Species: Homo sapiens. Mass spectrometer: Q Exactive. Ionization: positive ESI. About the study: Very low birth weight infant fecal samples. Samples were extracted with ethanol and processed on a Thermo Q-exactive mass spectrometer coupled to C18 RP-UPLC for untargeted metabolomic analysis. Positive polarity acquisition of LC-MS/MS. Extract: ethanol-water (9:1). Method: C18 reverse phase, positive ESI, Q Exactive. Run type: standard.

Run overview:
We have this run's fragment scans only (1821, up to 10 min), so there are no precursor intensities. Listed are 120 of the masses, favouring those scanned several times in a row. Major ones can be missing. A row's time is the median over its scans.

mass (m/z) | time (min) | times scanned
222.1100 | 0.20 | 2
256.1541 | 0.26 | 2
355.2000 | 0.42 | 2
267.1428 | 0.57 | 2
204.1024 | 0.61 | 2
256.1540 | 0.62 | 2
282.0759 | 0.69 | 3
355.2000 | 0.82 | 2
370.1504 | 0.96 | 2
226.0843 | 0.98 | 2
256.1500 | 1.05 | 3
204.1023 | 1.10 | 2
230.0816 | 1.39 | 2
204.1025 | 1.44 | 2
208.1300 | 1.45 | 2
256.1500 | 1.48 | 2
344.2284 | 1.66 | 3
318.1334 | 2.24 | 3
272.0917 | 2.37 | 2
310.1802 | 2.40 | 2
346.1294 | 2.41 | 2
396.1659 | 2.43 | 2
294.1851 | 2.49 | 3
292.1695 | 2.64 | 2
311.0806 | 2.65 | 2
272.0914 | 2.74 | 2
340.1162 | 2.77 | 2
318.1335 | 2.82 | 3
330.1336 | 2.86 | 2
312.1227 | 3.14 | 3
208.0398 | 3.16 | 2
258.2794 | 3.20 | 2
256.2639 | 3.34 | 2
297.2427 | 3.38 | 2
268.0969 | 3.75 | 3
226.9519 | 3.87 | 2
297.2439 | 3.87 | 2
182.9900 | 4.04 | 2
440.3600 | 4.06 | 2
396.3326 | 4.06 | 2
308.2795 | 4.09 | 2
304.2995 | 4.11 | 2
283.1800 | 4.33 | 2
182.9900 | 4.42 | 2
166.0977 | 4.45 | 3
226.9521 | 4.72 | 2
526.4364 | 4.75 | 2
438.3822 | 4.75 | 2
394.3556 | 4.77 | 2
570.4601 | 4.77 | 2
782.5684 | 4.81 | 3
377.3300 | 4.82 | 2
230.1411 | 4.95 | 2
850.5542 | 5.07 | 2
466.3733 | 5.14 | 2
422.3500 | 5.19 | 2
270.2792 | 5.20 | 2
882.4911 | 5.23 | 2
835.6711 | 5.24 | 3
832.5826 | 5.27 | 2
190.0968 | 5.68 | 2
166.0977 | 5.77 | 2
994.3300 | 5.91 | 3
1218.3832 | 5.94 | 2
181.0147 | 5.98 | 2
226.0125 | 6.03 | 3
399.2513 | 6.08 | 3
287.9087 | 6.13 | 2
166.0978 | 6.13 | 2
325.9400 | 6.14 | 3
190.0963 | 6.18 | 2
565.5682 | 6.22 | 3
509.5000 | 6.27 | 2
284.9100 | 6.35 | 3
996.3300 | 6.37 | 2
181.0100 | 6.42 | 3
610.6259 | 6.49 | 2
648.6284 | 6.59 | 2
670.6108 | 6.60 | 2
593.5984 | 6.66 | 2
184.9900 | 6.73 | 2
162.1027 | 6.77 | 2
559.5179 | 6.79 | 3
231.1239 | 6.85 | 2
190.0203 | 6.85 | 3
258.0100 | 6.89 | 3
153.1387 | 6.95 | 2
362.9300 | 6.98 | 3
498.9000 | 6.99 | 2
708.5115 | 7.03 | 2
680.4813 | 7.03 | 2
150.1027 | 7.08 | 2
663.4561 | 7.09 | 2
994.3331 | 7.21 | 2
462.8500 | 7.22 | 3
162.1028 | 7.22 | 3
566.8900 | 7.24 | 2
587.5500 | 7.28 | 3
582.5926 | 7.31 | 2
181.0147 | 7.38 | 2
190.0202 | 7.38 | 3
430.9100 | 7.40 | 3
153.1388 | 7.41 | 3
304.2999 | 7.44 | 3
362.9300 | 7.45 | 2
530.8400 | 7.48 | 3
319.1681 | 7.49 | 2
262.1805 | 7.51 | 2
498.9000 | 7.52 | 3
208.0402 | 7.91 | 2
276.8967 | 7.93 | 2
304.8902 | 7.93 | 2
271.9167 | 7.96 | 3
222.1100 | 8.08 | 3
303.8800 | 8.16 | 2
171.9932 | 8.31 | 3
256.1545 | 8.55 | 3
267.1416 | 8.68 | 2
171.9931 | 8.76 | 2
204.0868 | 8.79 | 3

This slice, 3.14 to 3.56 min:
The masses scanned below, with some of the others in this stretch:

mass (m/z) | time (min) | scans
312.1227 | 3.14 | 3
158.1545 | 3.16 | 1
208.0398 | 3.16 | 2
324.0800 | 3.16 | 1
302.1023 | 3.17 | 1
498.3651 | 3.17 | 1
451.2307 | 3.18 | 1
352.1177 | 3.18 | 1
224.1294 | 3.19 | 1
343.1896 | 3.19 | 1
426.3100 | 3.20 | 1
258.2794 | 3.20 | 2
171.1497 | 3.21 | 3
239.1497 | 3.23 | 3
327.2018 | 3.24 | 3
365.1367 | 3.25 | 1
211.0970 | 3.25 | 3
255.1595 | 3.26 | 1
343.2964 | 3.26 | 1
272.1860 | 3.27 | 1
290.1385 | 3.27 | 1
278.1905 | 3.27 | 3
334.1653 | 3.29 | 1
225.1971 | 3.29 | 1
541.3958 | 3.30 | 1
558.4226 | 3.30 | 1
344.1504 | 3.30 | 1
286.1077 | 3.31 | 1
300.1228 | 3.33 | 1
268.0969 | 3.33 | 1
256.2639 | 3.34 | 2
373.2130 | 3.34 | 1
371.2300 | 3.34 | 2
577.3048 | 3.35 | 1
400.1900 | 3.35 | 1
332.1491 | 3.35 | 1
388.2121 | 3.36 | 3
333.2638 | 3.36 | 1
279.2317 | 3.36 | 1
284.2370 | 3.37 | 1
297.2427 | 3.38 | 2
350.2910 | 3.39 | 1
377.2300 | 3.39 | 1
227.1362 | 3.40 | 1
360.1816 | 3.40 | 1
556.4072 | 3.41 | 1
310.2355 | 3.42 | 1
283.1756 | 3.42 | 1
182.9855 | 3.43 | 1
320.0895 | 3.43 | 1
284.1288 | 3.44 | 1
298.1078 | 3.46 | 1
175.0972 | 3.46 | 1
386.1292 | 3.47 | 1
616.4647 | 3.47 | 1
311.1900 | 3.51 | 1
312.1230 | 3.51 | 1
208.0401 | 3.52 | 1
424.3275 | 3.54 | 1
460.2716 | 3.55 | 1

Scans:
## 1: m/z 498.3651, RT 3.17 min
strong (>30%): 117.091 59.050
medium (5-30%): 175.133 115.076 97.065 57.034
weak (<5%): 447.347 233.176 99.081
Likely formula C24H48O9 ([M+NH4]+, ion C24H52NO9+). Class: Organooxygen compounds.
Peak formulas, by exact mass:
- 175.133 C9H19O3+
- 117.091 C6H13O2+
- 115.076 C6H11O2+
- 97.065 C6H9O+
- 59.050 C3H7O+
- 57.034 C3H5O+

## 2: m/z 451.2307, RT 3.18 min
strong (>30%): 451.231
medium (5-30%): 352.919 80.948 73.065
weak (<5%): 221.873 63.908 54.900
Composition C22H36NaO8+; not identified further. This ion alone may not settle the call.

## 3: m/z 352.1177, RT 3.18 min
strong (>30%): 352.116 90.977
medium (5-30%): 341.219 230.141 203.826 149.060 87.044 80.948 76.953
Ion formula probably C18H19NNaO5+. This ion alone may not settle the call.

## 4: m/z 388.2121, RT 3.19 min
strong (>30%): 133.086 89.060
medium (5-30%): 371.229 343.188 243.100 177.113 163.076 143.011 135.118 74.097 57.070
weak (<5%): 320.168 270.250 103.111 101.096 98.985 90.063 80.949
Ion formula probably C22H30NO5+.
Peak formulas, by exact mass:
- 163.076 C10H11O2+
- 135.118 C10H15+
- 101.096 C6H13O+
- 74.097 C4H12N+
- 57.070 C4H9+

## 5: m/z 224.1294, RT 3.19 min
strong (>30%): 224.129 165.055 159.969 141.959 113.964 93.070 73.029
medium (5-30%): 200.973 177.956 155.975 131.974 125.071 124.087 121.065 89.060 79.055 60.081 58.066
Ion formula probably C12H18NO3+.
Peak formulas, by exact mass:
- 224.129 C12H18NO3+ precursor
- 165.055 C9H9O3+
- 121.065 C8H9O+
- 93.070 C7H9+
- 79.055 C6H7+
- 73.029 C3H5O2+
- 60.081 C3H10N+
- 58.066 C3H8N+

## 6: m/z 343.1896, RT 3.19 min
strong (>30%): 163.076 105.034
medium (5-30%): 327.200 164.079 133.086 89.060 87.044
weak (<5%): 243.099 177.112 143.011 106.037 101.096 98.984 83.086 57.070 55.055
Fragments with one fitting formula: 89.060 C4H9O2+, 87.044 C4H7O2+. Commonly read as 89.060 (polyethylene glycol unit), though other structures fit. No confident formula. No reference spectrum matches.

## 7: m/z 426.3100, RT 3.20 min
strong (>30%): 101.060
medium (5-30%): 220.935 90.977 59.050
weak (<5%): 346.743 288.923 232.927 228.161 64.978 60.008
Likely formula C20H40O8 ([M+NH4]+, ion C20H44NO8+). A better scan would help confirm this.
Peak formulas, by exact mass:
- 228.161 C12H22NO3+
- 101.060 C5H9O2+
- 59.050 C3H7O+
Chance of each structure for C20H40O8 [M+NH4]+:
- CC(=O)OCC(C)OCC(C)OCC(C)OCC(C)OCC(C)OCC(C)O (in silico) (8%)
- CC(=O)OC(C)COC(C)COC(C)COC(C)COC(C)COC(C)CO (in silico) (3%)
- other (89%)

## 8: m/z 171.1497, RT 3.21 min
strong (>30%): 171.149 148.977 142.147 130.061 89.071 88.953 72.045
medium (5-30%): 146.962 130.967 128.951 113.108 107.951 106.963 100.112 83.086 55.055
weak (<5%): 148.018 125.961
Likely formula C9H18N2O ([M+H]+, ion C9H19N2O+).

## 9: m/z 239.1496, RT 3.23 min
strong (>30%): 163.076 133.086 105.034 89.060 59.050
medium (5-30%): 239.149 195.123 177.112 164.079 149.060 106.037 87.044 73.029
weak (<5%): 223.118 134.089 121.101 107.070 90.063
Tentatively pentaethylene glycol, OCCOCCOCCOCCOCCO or a related isomer (C10H22O6, [M+H]+). Class: Organooxygen compounds.
Peak formulas, by exact mass:
- 239.149 C10H23O6+ precursor
- 195.123 C8H19O5+
- 177.112 C8H17O4+
- 133.086 C6H13O3+
- 105.034 C7H5O+
- 89.060 C4H9O2+
- 87.044 C4H7O2+
- 73.029 C3H5O2+
- 59.050 C3H7O+
Chance of each structure for C10H22O6 [M+H]+:
- pentaethylene glycol, OCCOCCOCCOCCOCCO (27%)
- other (73%)

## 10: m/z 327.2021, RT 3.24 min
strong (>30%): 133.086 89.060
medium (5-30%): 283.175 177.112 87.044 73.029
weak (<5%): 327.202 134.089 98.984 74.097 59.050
[M+H]+ of C14H30O8; best candidate, uncertain: heptaethylene glycol, OCCOCCOCCOCCOCCOCCOCCO.
Peak formulas, by exact mass:
- 327.202 C14H31O8+ precursor
- 283.175 C12H27O7+
- 177.112 C8H17O4+
- 133.086 C6H13O3+
- 89.060 C4H9O2+
- 87.044 C4H7O2+
- 73.029 C3H5O2+
Chance of each structure for C14H30O8 [M+H]+:
- heptaethylene glycol, OCCOCCOCCOCCOCCOCCOCCO (59%)
- other (41%)

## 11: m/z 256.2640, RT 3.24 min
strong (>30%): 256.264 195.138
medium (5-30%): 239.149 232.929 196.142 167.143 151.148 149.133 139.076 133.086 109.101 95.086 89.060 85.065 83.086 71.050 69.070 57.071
Ion formula probably C16H34NO+. Some main peaks are unassigned, so the spectrum may be mixed.

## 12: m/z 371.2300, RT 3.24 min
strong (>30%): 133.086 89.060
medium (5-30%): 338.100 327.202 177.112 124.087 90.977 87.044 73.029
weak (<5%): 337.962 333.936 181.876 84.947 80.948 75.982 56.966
[M+H]+ of C16H34O9; best candidate, uncertain: Octaethylene glycol, OCCOCCOCCOCCOCCOCCOCCOCCO.
Peak formulas, by exact mass:
- 327.202 C14H31O8+
- 177.112 C8H17O4+
- 133.086 C6H13O3+
- 89.060 C4H9O2+
- 87.044 C4H7O2+
- 73.029 C3H5O2+
Chance of each structure for C16H34O9 [M+H]+:
- Octaethylene glycol, OCCOCCOCCOCCOCCOCCOCCOCCO (65%)
- other (35%)

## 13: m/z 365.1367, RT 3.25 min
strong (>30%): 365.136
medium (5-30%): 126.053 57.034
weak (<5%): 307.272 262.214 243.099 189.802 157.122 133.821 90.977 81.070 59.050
Ion formula probably C20H22NaO5+. A better scan would help confirm this.

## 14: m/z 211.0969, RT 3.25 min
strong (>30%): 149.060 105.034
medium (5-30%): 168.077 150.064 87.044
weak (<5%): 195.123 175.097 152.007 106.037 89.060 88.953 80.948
Tentatively 2-(2-Hydroxyethoxy)ethyl benzoate, O=C(OCCOCCO)c1ccccc1 or a related isomer (C11H14O4, [M+H]+). Class: Benzene and substituted derivatives.
Peak formulas, by exact mass:
- 149.060 C9H9O2+
- 105.034 C7H5O+
- 87.044 C4H7O2+
Chance of each structure for C11H14O4 [M+H]+:
- 2-(2-Hydroxyethoxy)ethyl benzoate, O=C(OCCOCCO)c1ccccc1 (44%)
- other (56%)

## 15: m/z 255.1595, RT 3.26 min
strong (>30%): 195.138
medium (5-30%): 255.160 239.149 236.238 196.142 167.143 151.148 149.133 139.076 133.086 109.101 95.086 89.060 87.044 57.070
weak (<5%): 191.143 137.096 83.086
Likely formula C14H22O4 ([M+H]+, ion C14H23O4+).
Peak formulas, by exact mass:
- 255.160 C14H23O4+ precursor
- 195.138 C12H19O2+
- 191.143 C13H19O+
- 167.143 C11H19O+
- 151.148 C11H19+
- 149.133 C11H17+
- 139.076 C8H11O2+
- 137.096 C9H13O+
- 109.101 C8H13+
- 95.086 C7H11+
- 87.044 C4H7O2+
- 57.070 C4H9+

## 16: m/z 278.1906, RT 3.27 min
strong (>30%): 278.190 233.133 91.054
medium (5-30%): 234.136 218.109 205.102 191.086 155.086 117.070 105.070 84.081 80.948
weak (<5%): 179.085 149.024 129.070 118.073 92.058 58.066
Composition C20H24N+; not identified further. Class: Dibenzocycloheptenes.
Peak formulas, by exact mass:
- 278.190 C20H24N+ precursor
- 233.133 C18H17+
- 218.109 C17H14+•
- 205.102 C16H13+
- 191.086 C15H11+
- 179.085 C14H11+
- 155.086 C12H11+
- 129.070 C10H9+
- 117.070 C9H9+
- 105.070 C8H9+
- 91.054 C7H7+
- 84.081 C5H10N+
- 58.066 C3H8N+

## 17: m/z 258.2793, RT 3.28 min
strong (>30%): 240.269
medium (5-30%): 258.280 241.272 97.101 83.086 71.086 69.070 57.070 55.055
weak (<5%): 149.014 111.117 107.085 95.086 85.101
Likely formula C16H35NO ([M+H]+, ion C16H36NO+).
Peak formulas, by exact mass:
- 258.280 C16H36NO+ precursor
- 240.269 C16H34N+
- 97.101 C7H13+
- 83.086 C6H11+
- 71.086 C5H11+
- 69.070 C5H9+
- 57.070 C4H9+
- 55.055 C4H7+
Chance of each structure for C16H35NO [M+H]+:
- 1-aminohexadecan-2-ol, CCCCCCCCCCCCCCC(O)CN (22%)
- CCCCCCCCCCCCC(O)CCCN (in silico) (3%)
- other (75%)

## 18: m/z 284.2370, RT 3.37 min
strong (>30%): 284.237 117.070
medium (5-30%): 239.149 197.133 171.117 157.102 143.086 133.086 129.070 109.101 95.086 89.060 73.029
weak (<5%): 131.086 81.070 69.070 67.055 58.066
Likely formula C20H29N ([M+H]+, ion C20H30N+).
Peak formulas, by exact mass:
- 284.237 C20H30N+ precursor
- 197.133 C15H17+
- 171.117 C13H15+
- 157.102 C12H13+
- 143.086 C11H11+
- 131.086 C10H11+
- 129.070 C10H9+
- 117.070 C9H9+
- 109.101 C8H13+
- 95.086 C7H11+
- 81.070 C6H9+
- 69.070 C5H9+
- 67.055 C5H7+
- 58.066 C3H8N+
Chance of each structure for C20H29N [M+H]+:
- CN(C)CCC=C1c2ccccc2CCC2CCCCC12 (28%)
- other (72%)

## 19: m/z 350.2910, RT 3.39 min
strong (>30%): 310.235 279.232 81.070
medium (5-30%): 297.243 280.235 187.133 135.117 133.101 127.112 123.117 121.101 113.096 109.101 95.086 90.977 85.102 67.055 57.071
Likely formula C18H36O5 ([M+NH4]+, ion C18H40NO5+). Class: Fatty Acyls.
Peak formulas, by exact mass:
- 297.243 C18H33O3+
- 279.232 C18H31O2+
- 187.133 C10H19O3+
- 135.117 C10H15+
- 133.101 C10H13+
- 127.112 C8H15O+
- 123.117 C9H15+
- 121.101 C9H13+
- 113.096 C7H13O+
- 109.101 C8H13+
- 95.086 C7H11+
- 85.102 C6H13+
- 81.070 C6H9+
- 67.055 C5H7+
- 57.071 C4H9+

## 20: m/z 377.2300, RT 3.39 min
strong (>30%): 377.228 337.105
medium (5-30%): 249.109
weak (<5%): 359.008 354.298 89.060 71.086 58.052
Elutes with scan 19, and the two masses fit one molecule, C18H36O5, as [M+NH4]+ there and [M+2Na-H]+ here. From this scan alone: Ion formula probably C20H34NaO5+. A better scan would help confirm this.

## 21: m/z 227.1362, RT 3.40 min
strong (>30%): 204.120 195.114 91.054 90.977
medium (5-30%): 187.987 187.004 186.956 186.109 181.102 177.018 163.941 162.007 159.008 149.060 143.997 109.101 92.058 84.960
No confident formula. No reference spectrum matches.

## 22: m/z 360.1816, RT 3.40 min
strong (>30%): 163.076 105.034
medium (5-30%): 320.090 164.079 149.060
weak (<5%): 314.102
[M+NH4]+ of C20H22O5; best candidate, uncertain: Di(propylene glycol) dibenzoate, CC(COCC(C)OC(=O)c1ccccc1)OC(=O)c1ccccc1. Class: Benzene and substituted derivatives.
Peak formulas, by exact mass:
- 163.076 C10H11O2+
- 149.060 C9H9O2+
- 105.034 C7H5O+
Chance of each structure for C20H22O5 [M+NH4]+:
- Di(propylene glycol) dibenzoate, CC(COCC(C)OC(=O)c1ccccc1)OC(=O)c1ccccc1 (63%)
- 2-(2-benzoyloxypropoxy)propyl benzoate, CC(COC(=O)c1ccccc1)OCC(C)OC(=O)c1ccccc1 (14%)
- 2-(1-benzoyloxypropan-2-yloxy)propyl benzoate, CC(COC(=O)c1ccccc1)OC(C)COC(=O)c1ccccc1 (6%)
- 3-(3-benzoyloxypropoxy)propyl benzoate, O=C(OCCCOCCCOC(=O)c1ccccc1)c1ccccc1 (4%)
- other (13%)

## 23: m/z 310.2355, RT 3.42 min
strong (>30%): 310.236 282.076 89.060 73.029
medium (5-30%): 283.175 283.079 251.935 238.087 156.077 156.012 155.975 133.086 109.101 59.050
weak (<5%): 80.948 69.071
Fragments with one fitting formula: 109.101 C8H13+, 89.060 C4H9O2+, 73.029 C3H5O2+, 69.071 C5H9+, 59.050 C3H7O+. Commonly read as 89.060 (polyethylene glycol unit), though other structures fit. No confident formula. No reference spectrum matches.

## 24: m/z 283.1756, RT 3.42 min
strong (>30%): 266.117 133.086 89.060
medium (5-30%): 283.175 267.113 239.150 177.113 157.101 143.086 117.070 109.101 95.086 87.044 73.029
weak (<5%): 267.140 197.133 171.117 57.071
Likely Hexaethylene glycol, OCCOCCOCCOCCOCCOCCO (C12H26O7, [M+H]+).
Peak formulas, by exact mass:
- 283.175 C12H27O7+ precursor
- 239.150 C10H23O6+
- 177.113 C8H17O4+ (piece *CCOCCOCCOCCO)
- 143.086 C11H11+
- 133.086 C6H13O3+ (piece *CCOCCOCCO)
- 117.070 C9H9+
- 109.101 C8H13+
- 95.086 C7H11+
- 89.060 C4H9O2+ (piece *CCOCCO)
- 87.044 C4H7O2+
- 73.029 C3H5O2+
Chance of each structure for C12H26O7 [M+H]+:
- Hexaethylene glycol, OCCOCCOCCOCCOCCOCCO (79%)
- other (21%)

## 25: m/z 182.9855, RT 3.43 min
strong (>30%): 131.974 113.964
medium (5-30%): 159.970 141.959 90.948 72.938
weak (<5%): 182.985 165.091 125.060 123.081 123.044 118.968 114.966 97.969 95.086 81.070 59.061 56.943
Reads as inorganic or metal-containing ion.

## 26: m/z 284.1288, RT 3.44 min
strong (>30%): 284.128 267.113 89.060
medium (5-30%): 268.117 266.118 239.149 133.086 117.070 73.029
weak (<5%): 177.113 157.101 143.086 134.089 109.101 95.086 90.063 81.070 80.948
Ion formula probably C17H18NO3+. The call may need more than this one scan.
Peak formulas, by exact mass:
- 284.128 C17H18NO3+ precursor
- 266.118 C17H16NO2+
- 143.086 C11H11+
- 117.070 C9H9+
- 95.086 C7H11+
- 81.070 C6H9+
- 73.029 C3H5O2+

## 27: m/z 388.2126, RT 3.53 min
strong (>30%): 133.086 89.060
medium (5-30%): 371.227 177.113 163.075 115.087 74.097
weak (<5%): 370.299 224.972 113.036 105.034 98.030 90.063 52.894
Ion formula probably C22H30NO5+.
Peak formulas, by exact mass:
- 163.075 C10H11O2+
- 74.097 C4H12N+

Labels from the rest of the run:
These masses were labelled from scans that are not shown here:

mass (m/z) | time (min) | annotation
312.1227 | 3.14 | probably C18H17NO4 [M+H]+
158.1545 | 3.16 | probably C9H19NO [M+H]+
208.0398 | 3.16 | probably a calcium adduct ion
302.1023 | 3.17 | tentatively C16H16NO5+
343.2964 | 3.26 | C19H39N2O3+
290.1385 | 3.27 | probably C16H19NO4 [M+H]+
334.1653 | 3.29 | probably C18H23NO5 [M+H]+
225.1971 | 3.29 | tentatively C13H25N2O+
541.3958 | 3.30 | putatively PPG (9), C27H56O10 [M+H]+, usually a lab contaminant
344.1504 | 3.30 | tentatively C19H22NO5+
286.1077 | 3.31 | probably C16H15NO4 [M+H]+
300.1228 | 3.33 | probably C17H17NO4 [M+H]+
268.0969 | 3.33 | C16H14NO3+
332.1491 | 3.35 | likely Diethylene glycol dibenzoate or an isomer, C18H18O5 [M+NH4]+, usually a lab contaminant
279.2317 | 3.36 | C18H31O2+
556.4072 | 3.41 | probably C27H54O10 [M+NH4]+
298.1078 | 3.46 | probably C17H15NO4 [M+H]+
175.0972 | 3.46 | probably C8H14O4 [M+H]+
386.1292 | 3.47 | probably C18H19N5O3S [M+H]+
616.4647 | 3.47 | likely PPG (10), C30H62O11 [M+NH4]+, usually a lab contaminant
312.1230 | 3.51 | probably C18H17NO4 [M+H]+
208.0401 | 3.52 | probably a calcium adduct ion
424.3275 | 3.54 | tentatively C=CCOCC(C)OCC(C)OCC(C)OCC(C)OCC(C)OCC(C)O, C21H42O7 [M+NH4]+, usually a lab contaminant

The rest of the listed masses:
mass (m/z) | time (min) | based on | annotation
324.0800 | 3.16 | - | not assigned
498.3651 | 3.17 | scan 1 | probably C24H48O9 [M+NH4]+
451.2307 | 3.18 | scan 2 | probably C22H36NaO8+
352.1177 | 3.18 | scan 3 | tentatively C18H19NNaO5+
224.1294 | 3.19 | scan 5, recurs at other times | tentatively C12H18NO3+ (perhaps background, or a peak's tail)
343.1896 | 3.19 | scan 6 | not assigned
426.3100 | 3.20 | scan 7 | probably C20H40O8 [M+NH4]+
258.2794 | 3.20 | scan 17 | probably C16H35NO [M+H]+
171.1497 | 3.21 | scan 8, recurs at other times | probably C9H18N2O [M+H]+ (perhaps background, or a peak's tail)
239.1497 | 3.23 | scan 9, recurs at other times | tentatively pentaethylene glycol or an isomer, C10H22O6 [M+H]+, usually a lab contaminant (perhaps background, or a peak's tail)
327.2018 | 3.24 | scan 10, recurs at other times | tentatively heptaethylene glycol, C14H30O8 [M+H]+, usually a lab contaminant (perhaps background, or a peak's tail)
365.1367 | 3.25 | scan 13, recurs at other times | tentatively C20H22NaO5+ (perhaps background, or a peak's tail)
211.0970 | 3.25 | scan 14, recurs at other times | tentatively 2-(2-Hydroxyethoxy)ethyl benzoate or an isomer, C11H14O4 [M+H]+, usually a lab contaminant (perhaps background, or a peak's tail)
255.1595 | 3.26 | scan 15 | probably C14H22O4 [M+H]+
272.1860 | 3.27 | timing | probably [M+NH4]+ of the molecule that gives 255.1595 (C14H22O4)
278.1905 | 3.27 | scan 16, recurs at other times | C20H24N+ (perhaps background, or a peak's tail)
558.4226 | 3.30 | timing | probably [M+NH4]+ of the molecule that gives 541.3958 (putatively PPG (9)), usually a lab contaminant
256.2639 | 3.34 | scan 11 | tentatively C16H34NO+ (the spectrum may be mixed)
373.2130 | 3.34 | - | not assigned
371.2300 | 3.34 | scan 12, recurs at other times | tentatively Octaethylene glycol, C16H34O9 [M+H]+, usually a lab contaminant (perhaps background, or a peak's tail)
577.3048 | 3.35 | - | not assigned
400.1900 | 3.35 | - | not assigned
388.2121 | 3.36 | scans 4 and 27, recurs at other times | tentatively C22H30NO5+ (perhaps background, or a peak's tail)
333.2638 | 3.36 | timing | probably [M+H]+ of the molecule that gives 350.2910 (C18H36O5)
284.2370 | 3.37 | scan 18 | probably C20H29N [M+H]+
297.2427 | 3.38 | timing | probably [M+H-2H2O]+ of the molecule that gives 350.2910 (C18H36O5)
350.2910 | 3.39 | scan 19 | probably C18H36O5 [M+NH4]+
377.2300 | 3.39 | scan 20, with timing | tentatively C20H34NaO5+, though it may just be [M+2Na-H]+ of the molecule that gives 350.2910 (C18H36O5)
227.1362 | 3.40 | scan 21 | not assigned
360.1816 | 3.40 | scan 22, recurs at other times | tentatively Di(propylene glycol) dibenzoate, C20H22O5 [M+NH4]+, usually a lab contaminant (perhaps background, or a peak's tail)
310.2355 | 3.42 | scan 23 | not assigned
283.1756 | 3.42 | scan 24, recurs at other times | likely Hexaethylene glycol, C12H26O7 [M+H]+, usually a lab contaminant (perhaps background, or a peak's tail)
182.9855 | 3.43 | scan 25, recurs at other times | probably an inorganic or metal-containing ion (perhaps background, or a peak's tail)
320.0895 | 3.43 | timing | probably [M+Na]+ of the molecule that gives 298.1078 (C17H15NO4)
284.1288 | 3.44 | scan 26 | tentatively C17H18NO3+
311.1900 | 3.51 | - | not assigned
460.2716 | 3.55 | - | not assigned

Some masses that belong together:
- At 3.26 min, 2 masses probably come from one molecule, C14H22O4: 255.1595 [M+H]+ and 272.1860 [M+NH4]+.
- At 3.30 min, 2 masses probably come from one molecule, putatively PPG (9) (C27H56O10), usually a lab contaminant: 541.3958 [M+H]+ and 558.4226 [M+NH4]+.
- At 3.39 min, 3 masses probably come from one molecule, C18H36O5: 350.2910 [M+NH4]+, 333.2638 [M+H]+ and 297.2427 [M+H-2H2O]+.
- At 3.46 min, 2 masses probably come from one molecule, C17H15NO4: 298.1078 [M+H]+ and 320.0895 [M+Na]+.